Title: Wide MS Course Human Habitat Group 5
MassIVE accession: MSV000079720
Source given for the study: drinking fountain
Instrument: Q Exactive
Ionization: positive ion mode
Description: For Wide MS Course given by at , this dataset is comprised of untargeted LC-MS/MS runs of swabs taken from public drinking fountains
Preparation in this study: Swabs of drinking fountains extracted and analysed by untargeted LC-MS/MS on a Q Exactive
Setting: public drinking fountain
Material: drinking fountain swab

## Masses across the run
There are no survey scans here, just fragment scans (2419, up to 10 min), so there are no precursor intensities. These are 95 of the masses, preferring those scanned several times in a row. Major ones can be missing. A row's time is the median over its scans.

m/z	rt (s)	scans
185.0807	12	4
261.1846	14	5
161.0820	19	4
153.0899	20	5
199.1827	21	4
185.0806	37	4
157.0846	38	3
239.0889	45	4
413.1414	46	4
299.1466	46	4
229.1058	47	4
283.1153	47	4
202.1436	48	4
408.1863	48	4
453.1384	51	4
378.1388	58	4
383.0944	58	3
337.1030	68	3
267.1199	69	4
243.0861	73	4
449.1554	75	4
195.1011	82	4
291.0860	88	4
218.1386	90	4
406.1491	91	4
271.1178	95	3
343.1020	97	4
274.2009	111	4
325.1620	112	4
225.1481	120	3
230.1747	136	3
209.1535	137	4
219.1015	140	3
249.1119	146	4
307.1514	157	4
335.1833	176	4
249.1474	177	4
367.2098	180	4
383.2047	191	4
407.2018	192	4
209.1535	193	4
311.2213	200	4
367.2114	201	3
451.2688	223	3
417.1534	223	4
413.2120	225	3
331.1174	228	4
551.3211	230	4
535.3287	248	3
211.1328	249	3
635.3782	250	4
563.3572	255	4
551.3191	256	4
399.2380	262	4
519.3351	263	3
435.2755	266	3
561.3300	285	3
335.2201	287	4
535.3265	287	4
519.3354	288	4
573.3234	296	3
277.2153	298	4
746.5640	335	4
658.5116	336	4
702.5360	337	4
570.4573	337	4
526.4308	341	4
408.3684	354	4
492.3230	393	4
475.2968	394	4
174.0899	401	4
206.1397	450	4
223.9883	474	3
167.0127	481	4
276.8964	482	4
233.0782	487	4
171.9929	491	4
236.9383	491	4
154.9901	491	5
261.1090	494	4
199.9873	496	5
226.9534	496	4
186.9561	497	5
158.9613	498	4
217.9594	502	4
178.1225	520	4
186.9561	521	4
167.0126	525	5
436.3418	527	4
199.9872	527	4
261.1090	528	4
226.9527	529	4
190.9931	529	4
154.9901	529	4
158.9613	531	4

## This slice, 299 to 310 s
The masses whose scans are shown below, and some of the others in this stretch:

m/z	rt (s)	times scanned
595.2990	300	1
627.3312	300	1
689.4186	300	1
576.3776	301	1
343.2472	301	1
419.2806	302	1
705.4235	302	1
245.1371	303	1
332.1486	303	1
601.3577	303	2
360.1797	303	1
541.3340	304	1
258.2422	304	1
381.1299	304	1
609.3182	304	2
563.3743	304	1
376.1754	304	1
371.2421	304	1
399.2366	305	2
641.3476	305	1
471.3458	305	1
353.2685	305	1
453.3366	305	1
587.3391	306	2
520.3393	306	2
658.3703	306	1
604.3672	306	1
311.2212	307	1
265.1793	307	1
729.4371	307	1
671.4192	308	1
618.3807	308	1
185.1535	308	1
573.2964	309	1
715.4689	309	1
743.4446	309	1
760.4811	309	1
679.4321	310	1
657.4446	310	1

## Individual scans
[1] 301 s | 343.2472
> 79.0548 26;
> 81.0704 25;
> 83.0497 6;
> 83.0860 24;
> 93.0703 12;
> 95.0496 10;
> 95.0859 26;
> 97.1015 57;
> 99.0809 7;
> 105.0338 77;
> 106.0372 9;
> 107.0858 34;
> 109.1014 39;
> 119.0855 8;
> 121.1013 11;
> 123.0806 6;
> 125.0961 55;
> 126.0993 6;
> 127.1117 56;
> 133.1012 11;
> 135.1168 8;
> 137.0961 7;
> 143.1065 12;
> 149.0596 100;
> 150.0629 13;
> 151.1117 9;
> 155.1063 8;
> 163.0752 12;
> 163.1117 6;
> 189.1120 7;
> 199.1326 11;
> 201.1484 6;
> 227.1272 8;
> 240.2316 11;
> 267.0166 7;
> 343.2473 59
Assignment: Ion C19H35O5+, likely [M+H]+ of C19H34O5; structure open. (p = 0.77).
Fragment ions:
  343.2473 C19H35O5+ (precursor)
  227.1272 C12H19O4+
  201.1484 C11H21O3+
  199.1326 C11H19O3+
  189.1120 C9H17O4+
  163.1117 C11H15O+
  163.0752 C10H11O2+
  155.1063 C9H15O2+
  151.1117 C10H15O+
  149.0596 C9H9O2+
  143.1065 C8H15O2+
  137.0961 C9H13O+
  135.1168 C10H15+
  127.1117 C8H15O+
  119.0855 C9H11+
  109.1014 C8H13+
  107.0858 C8H11+
  105.0338 C7H5O+
  99.0809 C6H11O+
  97.1015 C7H13+
  95.0859 C7H11+
  95.0496 C6H7O+
  93.0703 C7H9+
  83.0860 C6H11+
  83.0497 C5H7O+
  81.0704 C6H9+
  79.0548 C6H7+

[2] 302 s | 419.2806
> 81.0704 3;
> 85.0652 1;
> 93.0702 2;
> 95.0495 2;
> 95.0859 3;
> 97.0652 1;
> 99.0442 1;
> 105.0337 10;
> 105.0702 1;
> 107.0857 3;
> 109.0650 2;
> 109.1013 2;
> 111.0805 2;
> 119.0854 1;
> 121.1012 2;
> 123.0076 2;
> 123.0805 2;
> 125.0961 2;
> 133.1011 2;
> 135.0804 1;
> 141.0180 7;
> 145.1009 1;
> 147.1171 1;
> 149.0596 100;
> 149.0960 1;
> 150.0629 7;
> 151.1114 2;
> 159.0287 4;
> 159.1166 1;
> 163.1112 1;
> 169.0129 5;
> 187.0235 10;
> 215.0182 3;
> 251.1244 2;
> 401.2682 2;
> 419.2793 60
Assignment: Candidate ion formulas, none certain: C25H39O5+ 0.70. Assuming C25H39O5+: assigned product ions: 169.0129 C7H5O5+, 159.0287 C6H7O5+, 149.0596 C9H9O2+, 141.0180 C6H5O4+, 105.0337 C7H5O+.

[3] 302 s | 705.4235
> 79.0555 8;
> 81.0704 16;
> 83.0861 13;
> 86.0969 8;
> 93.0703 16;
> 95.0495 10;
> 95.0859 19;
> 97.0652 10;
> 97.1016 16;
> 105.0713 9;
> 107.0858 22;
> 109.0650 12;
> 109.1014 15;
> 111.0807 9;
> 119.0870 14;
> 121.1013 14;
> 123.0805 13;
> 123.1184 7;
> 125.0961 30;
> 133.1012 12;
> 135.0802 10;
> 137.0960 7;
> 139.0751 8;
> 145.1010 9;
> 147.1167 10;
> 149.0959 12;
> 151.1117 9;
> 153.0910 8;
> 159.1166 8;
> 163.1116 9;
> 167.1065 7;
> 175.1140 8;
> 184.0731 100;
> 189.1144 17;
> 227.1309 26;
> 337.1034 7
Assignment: Small ions: 159.1166 C12H15+, 151.1117 C10H15O+, 147.1167 C11H15+, 145.1010 C11H13+, 137.0960 C9H13O+, 111.0807 C7H11O+, 109.1014 C8H13+, 109.0650 C7H9O+, 107.0858 C8H11+, 97.1016 C7H13+, 97.0652 C6H9O+, 95.0859 C7H11+, 95.0495 C6H7O+, 93.0703 C7H9+, 86.0969 C5H12N+, 83.0861 C6H11+, 81.0704 C6H9+.

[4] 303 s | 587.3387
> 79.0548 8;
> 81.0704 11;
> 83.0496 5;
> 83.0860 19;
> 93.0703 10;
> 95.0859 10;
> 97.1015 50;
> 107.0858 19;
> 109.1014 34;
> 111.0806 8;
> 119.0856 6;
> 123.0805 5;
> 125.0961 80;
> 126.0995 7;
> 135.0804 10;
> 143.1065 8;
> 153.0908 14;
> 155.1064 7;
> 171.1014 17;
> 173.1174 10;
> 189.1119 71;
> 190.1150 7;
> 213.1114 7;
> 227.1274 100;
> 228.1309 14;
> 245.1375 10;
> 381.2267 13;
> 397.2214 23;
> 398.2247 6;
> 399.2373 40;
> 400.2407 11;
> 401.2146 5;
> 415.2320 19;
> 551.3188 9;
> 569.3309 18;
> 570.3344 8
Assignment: Tentative composition C30H51O11+.
Fragment ions:
  569.3309 C30H49O10+ loss of H2O
  415.2320 C21H35O8+
  399.2373 C21H35O7+
  397.2214 C21H33O7+
  381.2267 C21H33O6+
  245.1375 C12H21O5+
  227.1274 C12H19O4+
  213.1114 C11H17O4+
  189.1119 C9H17O4+
  173.1174 C9H17O3+
  171.1014 C9H15O3+
  155.1064 C9H15O2+
  143.1065 C8H15O2+
  119.0856 C9H11+
  111.0806 C7H11O+
  109.1014 C8H13+
  107.0858 C8H11+
  97.1015 C7H13+
  95.0859 C7H11+
  93.0703 C7H9+
  83.0860 C6H11+
  83.0496 C5H7O+
  81.0704 C6H9+
  79.0548 C6H7+

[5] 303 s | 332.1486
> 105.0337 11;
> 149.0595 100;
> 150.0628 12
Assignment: Likely Diethylene glycol dibenzoate, O=C(OCCOCCOC(=O)c1ccccc1)c1ccccc1 (C18H18O5, [M+NH4]+). (p = 0.86). Class: Benzene and substituted derivatives.
Fragment ions:
  149.0595 C9H9O2+ (*CCOC(=O)c1ccccc1)
  105.0337 C7H5O+ benzoyl
Ranked candidates for C18H18O5 [M+NH4]+:
  Diethylene glycol dibenzoate, O=C(OCCOCCOC(=O)c1ccccc1)c1ccccc1: 0.86
  something else: 0.14

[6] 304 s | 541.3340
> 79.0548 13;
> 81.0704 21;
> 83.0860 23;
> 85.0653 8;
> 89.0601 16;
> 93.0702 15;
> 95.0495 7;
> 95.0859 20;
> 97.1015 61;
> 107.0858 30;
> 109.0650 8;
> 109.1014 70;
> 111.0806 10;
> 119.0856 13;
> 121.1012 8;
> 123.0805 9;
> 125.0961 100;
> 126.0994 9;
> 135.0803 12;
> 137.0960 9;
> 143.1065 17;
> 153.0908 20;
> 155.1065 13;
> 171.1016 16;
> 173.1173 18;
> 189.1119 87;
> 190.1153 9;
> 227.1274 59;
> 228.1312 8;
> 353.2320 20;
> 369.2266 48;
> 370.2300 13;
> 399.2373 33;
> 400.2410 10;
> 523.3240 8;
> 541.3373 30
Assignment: Tentative composition C27H50NaO9+. This spectrum alone may not be enough to confirm it. (p = 0.62).
Fragment ions:
  541.3373 C27H50NaO9+ (precursor)
  523.3240 C27H48NaO8+ loss of H2O
  353.2320 C20H33O5+
  227.1274 C12H19O4+
  189.1119 C9H17O4+
  173.1173 C9H17O3+
  171.1016 C9H15O3+
  155.1065 C9H15O2+
  143.1065 C8H15O2+
  137.0960 C9H13O+
  119.0856 C9H11+
  111.0806 C7H11O+
  109.1014 C8H13+
  109.0650 C7H9O+
  107.0858 C8H11+
  97.1015 C7H13+
  95.0859 C7H11+
  95.0495 C6H7O+
  93.0702 C7H9+
  89.0601 C4H9O2+
  85.0653 C5H9O+
  83.0860 C6H11+
  81.0704 C6H9+
  79.0548 C6H7+
Ranked candidates for C27H50O9 [M+Na]+:
  CCCCCCCCC(CC(=O)O)OC(=O)CC(CCCCCCC)OC1OC(C)C(O)C(O)C1O (in silico): 0.08
  CCCCCCCC(CC(=O)OC)OC(=O)CC(CCCCCCC)OC1OC(C)C(O)C(O)C1O (in silico): 0.03
  something else: 0.89

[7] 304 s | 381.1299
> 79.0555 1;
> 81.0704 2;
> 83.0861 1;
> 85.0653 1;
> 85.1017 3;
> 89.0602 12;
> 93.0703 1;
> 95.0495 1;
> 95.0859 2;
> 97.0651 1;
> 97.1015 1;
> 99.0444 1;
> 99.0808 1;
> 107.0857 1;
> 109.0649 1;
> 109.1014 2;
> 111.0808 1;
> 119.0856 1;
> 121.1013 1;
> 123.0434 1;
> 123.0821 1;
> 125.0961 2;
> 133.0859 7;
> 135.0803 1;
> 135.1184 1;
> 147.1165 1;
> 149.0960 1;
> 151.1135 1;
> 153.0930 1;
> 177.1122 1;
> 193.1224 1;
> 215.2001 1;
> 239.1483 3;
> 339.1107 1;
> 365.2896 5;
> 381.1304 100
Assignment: Likely Triethylene glycol dibenzoate, O=C(OCCOCCOCCOC(=O)c1ccccc1)c1ccccc1 (C20H22O6, [M+Na]+). (p = 0.84). Class: Benzene and substituted derivatives. Another ion of the same compound would help confirm this.
Fragment ions:
  381.1304 C20H22NaO6+ (precursor)
  193.1224 C12H17O2+
  177.1122 C8H17O4+
  147.1165 C11H15+
  123.0434 C7H7O2+ (*OC(=O)c1ccccc1)
  119.0856 C9H11+
  111.0808 C7H11O+
  109.1014 C8H13+
  109.0649 C7H9O+
  107.0857 C8H11+
  99.0808 C6H11O+
  99.0444 C5H7O2+
  97.1015 C7H13+
  97.0651 C6H9O+
  95.0859 C7H11+
  95.0495 C6H7O+
  93.0703 C7H9+
  89.0602 C4H9O2+
  85.1017 C6H13+
  85.0653 C5H9O+
  83.0861 C6H11+
  81.0704 C6H9+

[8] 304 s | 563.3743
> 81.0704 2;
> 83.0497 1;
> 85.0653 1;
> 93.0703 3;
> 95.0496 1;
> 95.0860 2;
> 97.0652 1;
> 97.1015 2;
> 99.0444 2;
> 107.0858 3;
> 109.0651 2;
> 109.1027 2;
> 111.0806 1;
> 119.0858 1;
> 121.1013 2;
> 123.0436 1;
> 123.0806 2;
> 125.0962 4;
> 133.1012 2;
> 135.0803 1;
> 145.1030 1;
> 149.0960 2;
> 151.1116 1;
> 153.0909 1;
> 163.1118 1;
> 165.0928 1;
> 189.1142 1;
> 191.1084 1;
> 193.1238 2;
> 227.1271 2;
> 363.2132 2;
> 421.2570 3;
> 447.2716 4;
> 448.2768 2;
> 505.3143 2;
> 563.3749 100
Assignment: Tentative composition C27H56NaO10+. Another ion of the same compound would help confirm this. (p = 0.66).
Fragment ions:
  563.3749 C27H56NaO10+ (precursor)
  227.1271 C12H19O4+
  163.1118 C11H15O+
  151.1116 C10H15O+
  123.0436 C7H7O2+
  119.0858 C9H11+
  111.0806 C7H11O+
  109.0651 C7H9O+
  107.0858 C8H11+
  99.0444 C5H7O2+
  97.1015 C7H13+
  97.0652 C6H9O+
  95.0860 C7H11+
  95.0496 C6H7O+
  93.0703 C7H9+
  85.0653 C5H9O+
  83.0497 C5H7O+
  81.0704 C6H9+

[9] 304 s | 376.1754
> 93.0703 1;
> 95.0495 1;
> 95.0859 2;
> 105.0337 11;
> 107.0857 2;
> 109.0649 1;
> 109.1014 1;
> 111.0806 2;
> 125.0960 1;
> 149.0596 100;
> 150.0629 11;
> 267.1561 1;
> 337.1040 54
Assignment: Elutes with scan 7, and together they fit one molecule, C20H22O6, as [M+Na]+ there and [M+NH4]+ here. Triethylene glycol dibenzoate, O=C(OCCOCCOCCOC(=O)c1ccccc1)c1ccccc1; C20H22O6, [M+NH4]+. No standard was run. (p = 0.90). Class: Benzene and substituted derivatives.
Fragment ions:
  149.0596 C9H9O2+ (*CCOC(=O)c1ccccc1)
  105.0337 C7H5O+ benzoyl
Ranked candidates for C20H22O6 [M+NH4]+:
  Triethylene glycol dibenzoate, O=C(OCCOCCOCCOC(=O)c1ccccc1)c1ccccc1: 0.90
  something else: 0.10

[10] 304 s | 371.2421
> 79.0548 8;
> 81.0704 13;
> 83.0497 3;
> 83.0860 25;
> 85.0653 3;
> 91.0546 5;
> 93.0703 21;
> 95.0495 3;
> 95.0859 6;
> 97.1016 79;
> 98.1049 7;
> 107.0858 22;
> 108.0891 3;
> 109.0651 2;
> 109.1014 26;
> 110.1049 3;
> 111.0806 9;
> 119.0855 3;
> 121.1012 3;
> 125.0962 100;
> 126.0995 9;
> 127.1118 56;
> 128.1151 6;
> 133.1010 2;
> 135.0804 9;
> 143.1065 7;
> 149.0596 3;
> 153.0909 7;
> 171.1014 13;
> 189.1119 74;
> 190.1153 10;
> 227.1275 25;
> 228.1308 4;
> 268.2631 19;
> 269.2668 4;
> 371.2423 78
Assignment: Ion C20H35O6+, likely [M+H]+ of C20H34O6; structure open. (p = 0.82).
Fragment ions:
  371.2423 C20H35O6+ (precursor)
  227.1275 C12H19O4+
  189.1119 C9H17O4+
  171.1014 C9H15O3+
  143.1065 C8H15O2+
  127.1118 C8H15O+
  111.0806 C7H11O+
  109.1014 C8H13+
  107.0858 C8H11+
  97.1016 C7H13+
  95.0859 C7H11+
  93.0703 C7H9+
  91.0546 C7H7+
  83.0860 C6H11+
  81.0704 C6H9+
  79.0548 C6H7+

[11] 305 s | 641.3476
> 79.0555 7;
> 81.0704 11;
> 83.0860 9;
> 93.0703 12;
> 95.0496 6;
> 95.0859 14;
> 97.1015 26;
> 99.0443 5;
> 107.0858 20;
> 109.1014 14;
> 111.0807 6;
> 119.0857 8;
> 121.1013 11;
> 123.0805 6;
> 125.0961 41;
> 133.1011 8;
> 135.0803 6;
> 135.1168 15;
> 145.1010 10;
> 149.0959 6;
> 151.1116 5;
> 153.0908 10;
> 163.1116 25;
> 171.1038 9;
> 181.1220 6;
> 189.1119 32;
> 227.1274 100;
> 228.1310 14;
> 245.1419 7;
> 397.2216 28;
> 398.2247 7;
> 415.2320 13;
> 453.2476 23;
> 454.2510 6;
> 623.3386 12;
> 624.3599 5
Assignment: Losses from the precursor: H2O to 623.3386. Small ions: 145.1010 C11H13+, 135.1168 C10H15+, 119.0857 C9H11+, 111.0807 C7H11O+, 109.1014 C8H13+, 107.0858 C8H11+, 99.0443 C5H7O2+, 97.1015 C7H13+, 95.0859 C7H11+, 95.0496 C6H7O+, 93.0703 C7H9+, 83.0860 C6H11+, 81.0704 C6H9+.

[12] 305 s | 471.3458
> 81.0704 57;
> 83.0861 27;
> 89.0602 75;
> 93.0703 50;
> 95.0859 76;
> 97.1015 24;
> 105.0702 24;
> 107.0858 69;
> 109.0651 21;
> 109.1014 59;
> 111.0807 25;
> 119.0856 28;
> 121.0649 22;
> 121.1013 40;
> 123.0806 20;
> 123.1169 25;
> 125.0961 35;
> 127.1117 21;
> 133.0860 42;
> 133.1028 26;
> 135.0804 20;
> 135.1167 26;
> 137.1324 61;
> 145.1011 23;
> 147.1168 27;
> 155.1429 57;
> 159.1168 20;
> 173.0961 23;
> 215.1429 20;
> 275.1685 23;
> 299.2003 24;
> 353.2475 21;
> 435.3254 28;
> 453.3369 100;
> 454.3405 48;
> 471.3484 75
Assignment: Ion C30H47O4+, likely [M+H]+ of C30H46O4; structure open. (p = 0.90).
Fragment ions:
  471.3484 C30H47O4+ (precursor)
  453.3369 C30H45O3+ loss of H2O
  435.3254 C30H43O2+ loss of 2 H2O
  353.2475 C24H33O2+
  299.2003 C20H27O2+
  215.1429 C15H19O+
  173.0961 C12H13O+
  159.1168 C12H15+
  155.1429 C10H19O+
  147.1168 C11H15+
  145.1011 C11H13+
  137.1324 C10H17+
  135.1167 C10H15+
  127.1117 C8H15O+
  123.1169 C9H15+
  121.0649 C8H9O+
  119.0856 C9H11+
  111.0807 C7H11O+
  109.1014 C8H13+
  109.0651 C7H9O+
  107.0858 C8H11+
  105.0702 C8H9+
  97.1015 C7H13+
  95.0859 C7H11+
  93.0703 C7H9+
  83.0861 C6H11+
  81.0704 C6H9+

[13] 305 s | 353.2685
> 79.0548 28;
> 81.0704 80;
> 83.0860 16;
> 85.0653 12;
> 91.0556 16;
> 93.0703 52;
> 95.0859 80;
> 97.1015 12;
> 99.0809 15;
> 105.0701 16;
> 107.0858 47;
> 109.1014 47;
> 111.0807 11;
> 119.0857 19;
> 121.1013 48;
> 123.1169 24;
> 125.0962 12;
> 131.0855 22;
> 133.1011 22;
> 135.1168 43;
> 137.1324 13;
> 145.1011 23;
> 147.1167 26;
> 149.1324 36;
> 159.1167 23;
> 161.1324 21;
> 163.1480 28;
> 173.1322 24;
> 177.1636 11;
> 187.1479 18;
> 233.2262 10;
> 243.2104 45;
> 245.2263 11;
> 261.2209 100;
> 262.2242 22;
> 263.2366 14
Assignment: Tentatively the lipid MG 18:3 (C21H36O4, [M+H]+). (p = 0.56).
Fragment ions:
  263.2366 C18H31O+ loss of C3H6O3
  261.2209 C18H29O+ loss of C3H8O3
  245.2263 C18H29+
  243.2104 C18H27+
  233.2262 C17H29+
  187.1479 C14H19+
  177.1636 C13H21+
  173.1322 C13H17+
  163.1480 C12H19+
  161.1324 C12H17+
  159.1167 C12H15+
  149.1324 C11H17+
  147.1167 C11H15+
  145.1011 C11H13+
  137.1324 C10H17+
  135.1168 C10H15+
  131.0855 C10H11+
  123.1169 C9H15+
  119.0857 C9H11+
  111.0807 C7H11O+
  109.1014 C8H13+
  107.0858 C8H11+
  105.0701 C8H9+
  99.0809 C6H11O+
  97.1015 C7H13+
  95.0859 C7H11+
  93.0703 C7H9+
  85.0653 C5H9O+
  83.0860 C6H11+
  81.0704 C6H9+
  79.0548 C6H7+

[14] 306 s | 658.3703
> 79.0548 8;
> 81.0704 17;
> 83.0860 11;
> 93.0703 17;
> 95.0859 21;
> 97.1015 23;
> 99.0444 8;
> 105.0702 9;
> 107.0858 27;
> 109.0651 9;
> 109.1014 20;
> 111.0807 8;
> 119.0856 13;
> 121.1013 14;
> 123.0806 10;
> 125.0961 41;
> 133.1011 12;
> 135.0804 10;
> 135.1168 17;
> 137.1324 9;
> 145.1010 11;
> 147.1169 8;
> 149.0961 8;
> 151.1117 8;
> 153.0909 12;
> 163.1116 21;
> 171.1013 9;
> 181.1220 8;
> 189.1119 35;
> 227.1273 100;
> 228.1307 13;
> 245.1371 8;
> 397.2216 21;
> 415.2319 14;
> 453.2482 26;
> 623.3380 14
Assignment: Small ions: 151.1117 C10H15O+, 147.1169 C11H15+, 145.1010 C11H13+, 137.1324 C10H17+, 135.1168 C10H15+, 119.0856 C9H11+, 111.0807 C7H11O+, 109.1014 C8H13+, 109.0651 C7H9O+, 107.0858 C8H11+, 105.0702 C8H9+, 99.0444 C5H7O2+, 97.1015 C7H13+, 95.0859 C7H11+, 93.0703 C7H9+, 83.0860 C6H11+, 81.0704 C6H9+, 79.0548 C6H7+.

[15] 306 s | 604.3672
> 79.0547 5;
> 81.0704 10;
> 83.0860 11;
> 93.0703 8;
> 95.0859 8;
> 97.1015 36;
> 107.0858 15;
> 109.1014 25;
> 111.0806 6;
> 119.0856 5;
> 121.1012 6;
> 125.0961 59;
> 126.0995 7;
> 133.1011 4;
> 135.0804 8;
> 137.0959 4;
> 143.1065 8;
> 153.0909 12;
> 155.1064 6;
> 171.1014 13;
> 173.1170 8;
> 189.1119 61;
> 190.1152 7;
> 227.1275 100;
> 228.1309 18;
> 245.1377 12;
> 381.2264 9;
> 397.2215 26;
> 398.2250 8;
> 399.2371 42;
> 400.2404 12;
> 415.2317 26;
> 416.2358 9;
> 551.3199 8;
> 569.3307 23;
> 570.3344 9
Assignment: Tentative composition C30H54NO11+.
Fragment ions:
  569.3307 C30H49O10+ loss of H2O + NH3
  551.3199 C30H47O9+ loss of 2 H2O + NH3
  415.2317 C21H35O8+
  399.2371 C21H35O7+
  397.2215 C21H33O7+
  381.2264 C21H33O6+
  245.1377 C12H21O5+
  227.1275 C12H19O4+
  189.1119 C9H17O4+
  173.1170 C9H17O3+
  171.1014 C9H15O3+
  155.1064 C9H15O2+
  143.1065 C8H15O2+
  137.0959 C9H13O+
  119.0856 C9H11+
  111.0806 C7H11O+
  109.1014 C8H13+
  107.0858 C8H11+
  97.1015 C7H13+
  95.0859 C7H11+
  93.0703 C7H9+
  83.0860 C6H11+
  81.0704 C6H9+
  79.0547 C6H7+

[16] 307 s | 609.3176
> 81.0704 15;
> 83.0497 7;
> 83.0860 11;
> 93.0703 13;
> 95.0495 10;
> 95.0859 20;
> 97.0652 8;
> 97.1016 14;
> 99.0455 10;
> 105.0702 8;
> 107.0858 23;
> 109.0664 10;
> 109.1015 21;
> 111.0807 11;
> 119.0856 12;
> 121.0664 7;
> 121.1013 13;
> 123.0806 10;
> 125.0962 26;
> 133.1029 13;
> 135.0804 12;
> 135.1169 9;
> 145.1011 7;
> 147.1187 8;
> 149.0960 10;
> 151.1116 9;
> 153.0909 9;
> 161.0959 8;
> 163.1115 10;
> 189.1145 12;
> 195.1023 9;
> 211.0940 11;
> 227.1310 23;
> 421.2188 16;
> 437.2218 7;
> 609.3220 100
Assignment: Small ions: 145.1011 C11H13+, 135.1169 C10H15+, 119.0856 C9H11+, 111.0807 C7H11O+, 109.1015 C8H13+, 107.0858 C8H11+, 105.0702 C8H9+, 97.1016 C7H13+, 97.0652 C6H9O+, 95.0859 C7H11+, 95.0495 C6H7O+, 93.0703 C7H9+, 83.0860 C6H11+, 83.0497 C5H7O+, 81.0704 C6H9+.

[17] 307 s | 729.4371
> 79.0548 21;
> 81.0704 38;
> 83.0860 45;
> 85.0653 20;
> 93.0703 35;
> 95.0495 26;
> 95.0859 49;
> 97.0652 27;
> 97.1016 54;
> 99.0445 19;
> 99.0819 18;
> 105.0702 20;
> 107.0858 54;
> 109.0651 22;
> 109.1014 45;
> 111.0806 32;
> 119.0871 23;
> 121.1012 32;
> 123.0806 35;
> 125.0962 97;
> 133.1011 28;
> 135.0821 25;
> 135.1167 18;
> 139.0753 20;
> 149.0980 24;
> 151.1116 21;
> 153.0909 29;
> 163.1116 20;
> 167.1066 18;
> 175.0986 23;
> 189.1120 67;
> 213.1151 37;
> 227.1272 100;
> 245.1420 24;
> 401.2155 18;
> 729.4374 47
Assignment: Small ions: 151.1116 C10H15O+, 135.1167 C10H15+, 111.0806 C7H11O+, 109.1014 C8H13+, 109.0651 C7H9O+, 107.0858 C8H11+, 105.0702 C8H9+, 99.0445 C5H7O2+, 97.1016 C7H13+, 97.0652 C6H9O+, 95.0859 C7H11+, 95.0495 C6H7O+, 93.0703 C7H9+, 85.0653 C5H9O+, 83.0860 C6H11+, 81.0704 C6H9+, 79.0548 C6H7+. Candidate ion formulas, none certain: C33H65N2O15+ 0.09.

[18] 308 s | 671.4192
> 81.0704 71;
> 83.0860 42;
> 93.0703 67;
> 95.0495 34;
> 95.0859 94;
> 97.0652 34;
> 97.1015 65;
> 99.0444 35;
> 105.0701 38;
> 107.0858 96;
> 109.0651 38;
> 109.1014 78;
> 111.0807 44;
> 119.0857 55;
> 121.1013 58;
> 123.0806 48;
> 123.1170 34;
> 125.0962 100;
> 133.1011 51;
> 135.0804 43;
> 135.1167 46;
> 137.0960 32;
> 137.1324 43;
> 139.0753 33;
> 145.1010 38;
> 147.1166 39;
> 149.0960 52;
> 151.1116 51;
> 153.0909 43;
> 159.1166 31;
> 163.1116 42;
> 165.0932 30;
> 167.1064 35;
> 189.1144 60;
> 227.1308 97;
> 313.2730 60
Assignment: Small ions: 163.1116 C11H15O+, 159.1166 C12H15+, 147.1166 C11H15+, 145.1010 C11H13+, 137.1324 C10H17+, 137.0960 C9H13O+, 135.1167 C10H15+, 123.1170 C9H15+, 119.0857 C9H11+, 111.0807 C7H11O+, 109.1014 C8H13+, 109.0651 C7H9O+, 107.0858 C8H11+, 105.0701 C8H9+, 99.0444 C5H7O2+, 97.1015 C7H13+, 97.0652 C6H9O+, 95.0859 C7H11+, 95.0495 C6H7O+, 93.0703 C7H9+, 83.0860 C6H11+, 81.0704 C6H9+.

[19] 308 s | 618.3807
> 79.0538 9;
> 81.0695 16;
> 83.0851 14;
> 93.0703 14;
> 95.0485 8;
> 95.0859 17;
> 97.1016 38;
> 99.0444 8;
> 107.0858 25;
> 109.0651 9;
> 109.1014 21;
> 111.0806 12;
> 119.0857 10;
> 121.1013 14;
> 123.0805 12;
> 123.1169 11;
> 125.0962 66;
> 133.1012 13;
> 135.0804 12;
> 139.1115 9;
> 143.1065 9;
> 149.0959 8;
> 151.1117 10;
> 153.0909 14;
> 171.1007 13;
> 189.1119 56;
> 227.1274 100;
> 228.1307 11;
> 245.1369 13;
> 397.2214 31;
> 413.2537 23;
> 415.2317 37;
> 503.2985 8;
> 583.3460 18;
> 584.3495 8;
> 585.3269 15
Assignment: Tentative composition C31H56NO11+.
Fragment ions:
  583.3460 C31H51O10+ loss of H2O + NH3
  503.2985 C29H43O7+
  415.2317 C21H35O8+
  413.2537 C22H37O7+
  397.2214 C21H33O7+
  227.1274 C12H19O4+
  189.1119 C9H17O4+
  171.1007 C9H15O3+
  151.1117 C10H15O+
  143.1065 C8H15O2+
  139.1115 C9H15O+
  123.1169 C9H15+
  119.0857 C9H11+
  111.0806 C7H11O+
  109.1014 C8H13+
  109.0651 C7H9O+
  107.0858 C8H11+
  99.0444 C5H7O2+
  97.1016 C7H13+
  95.0859 C7H11+
  95.0485 C6H7O+
  93.0703 C7H9+
  83.0851 C6H11+
  81.0695 C6H9+
  79.0538 C6H7+

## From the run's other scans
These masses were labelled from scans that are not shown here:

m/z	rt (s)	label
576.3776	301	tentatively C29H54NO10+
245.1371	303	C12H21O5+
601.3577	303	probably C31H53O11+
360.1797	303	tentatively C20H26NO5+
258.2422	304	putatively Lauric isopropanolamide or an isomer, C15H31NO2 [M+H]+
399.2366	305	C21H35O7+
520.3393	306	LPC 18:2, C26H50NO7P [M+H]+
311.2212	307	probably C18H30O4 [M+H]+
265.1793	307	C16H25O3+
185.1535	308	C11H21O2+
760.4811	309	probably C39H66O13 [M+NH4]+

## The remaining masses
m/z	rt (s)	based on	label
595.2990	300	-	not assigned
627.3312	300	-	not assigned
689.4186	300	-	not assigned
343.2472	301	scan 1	probably C19H34O5 [M+H]+
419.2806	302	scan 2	not assigned
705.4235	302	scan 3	not assigned
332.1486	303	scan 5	likely Diethylene glycol dibenzoate, C18H18O5 [M+NH4]+, usually a lab contaminant
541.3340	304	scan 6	tentatively C27H50NaO9+
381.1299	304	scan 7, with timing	probably [M+Na]+ of the molecule that gives 376.1754 (Triethylene glycol dibenzoate), usually a lab contaminant
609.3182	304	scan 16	not assigned
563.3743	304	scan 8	tentatively C27H56NaO10+
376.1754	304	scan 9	Triethylene glycol dibenzoate, C20H22O6 [M+NH4]+, usually a lab contaminant
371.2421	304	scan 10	probably C20H34O6 [M+H]+
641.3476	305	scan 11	not assigned
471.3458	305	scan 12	probably C30H46O4 [M+H]+
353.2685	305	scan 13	tentatively MG 18:3, C21H36O4 [M+H]+
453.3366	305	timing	probably [M+H-H2O]+ of the molecule that gives 471.3458 (C30H46O4)
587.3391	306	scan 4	tentatively C30H51O11+
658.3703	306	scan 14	not assigned
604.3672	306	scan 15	tentatively C30H54NO11+
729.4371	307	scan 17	not assigned
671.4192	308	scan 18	not assigned
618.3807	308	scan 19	tentatively C31H56NO11+
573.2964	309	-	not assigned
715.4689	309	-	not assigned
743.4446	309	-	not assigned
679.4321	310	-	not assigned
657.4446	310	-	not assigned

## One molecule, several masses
- At 304 s, 2 masses probably come from one molecule, Triethylene glycol dibenzoate (C20H22O6), usually a lab contaminant: 376.1754 [M+NH4]+ and 381.1299 [M+Na]+.
- At 305 s, 2 masses probably come from one molecule, C30H46O4: 471.3458 [M+H]+ and 453.3366 [M+H-H2O]+.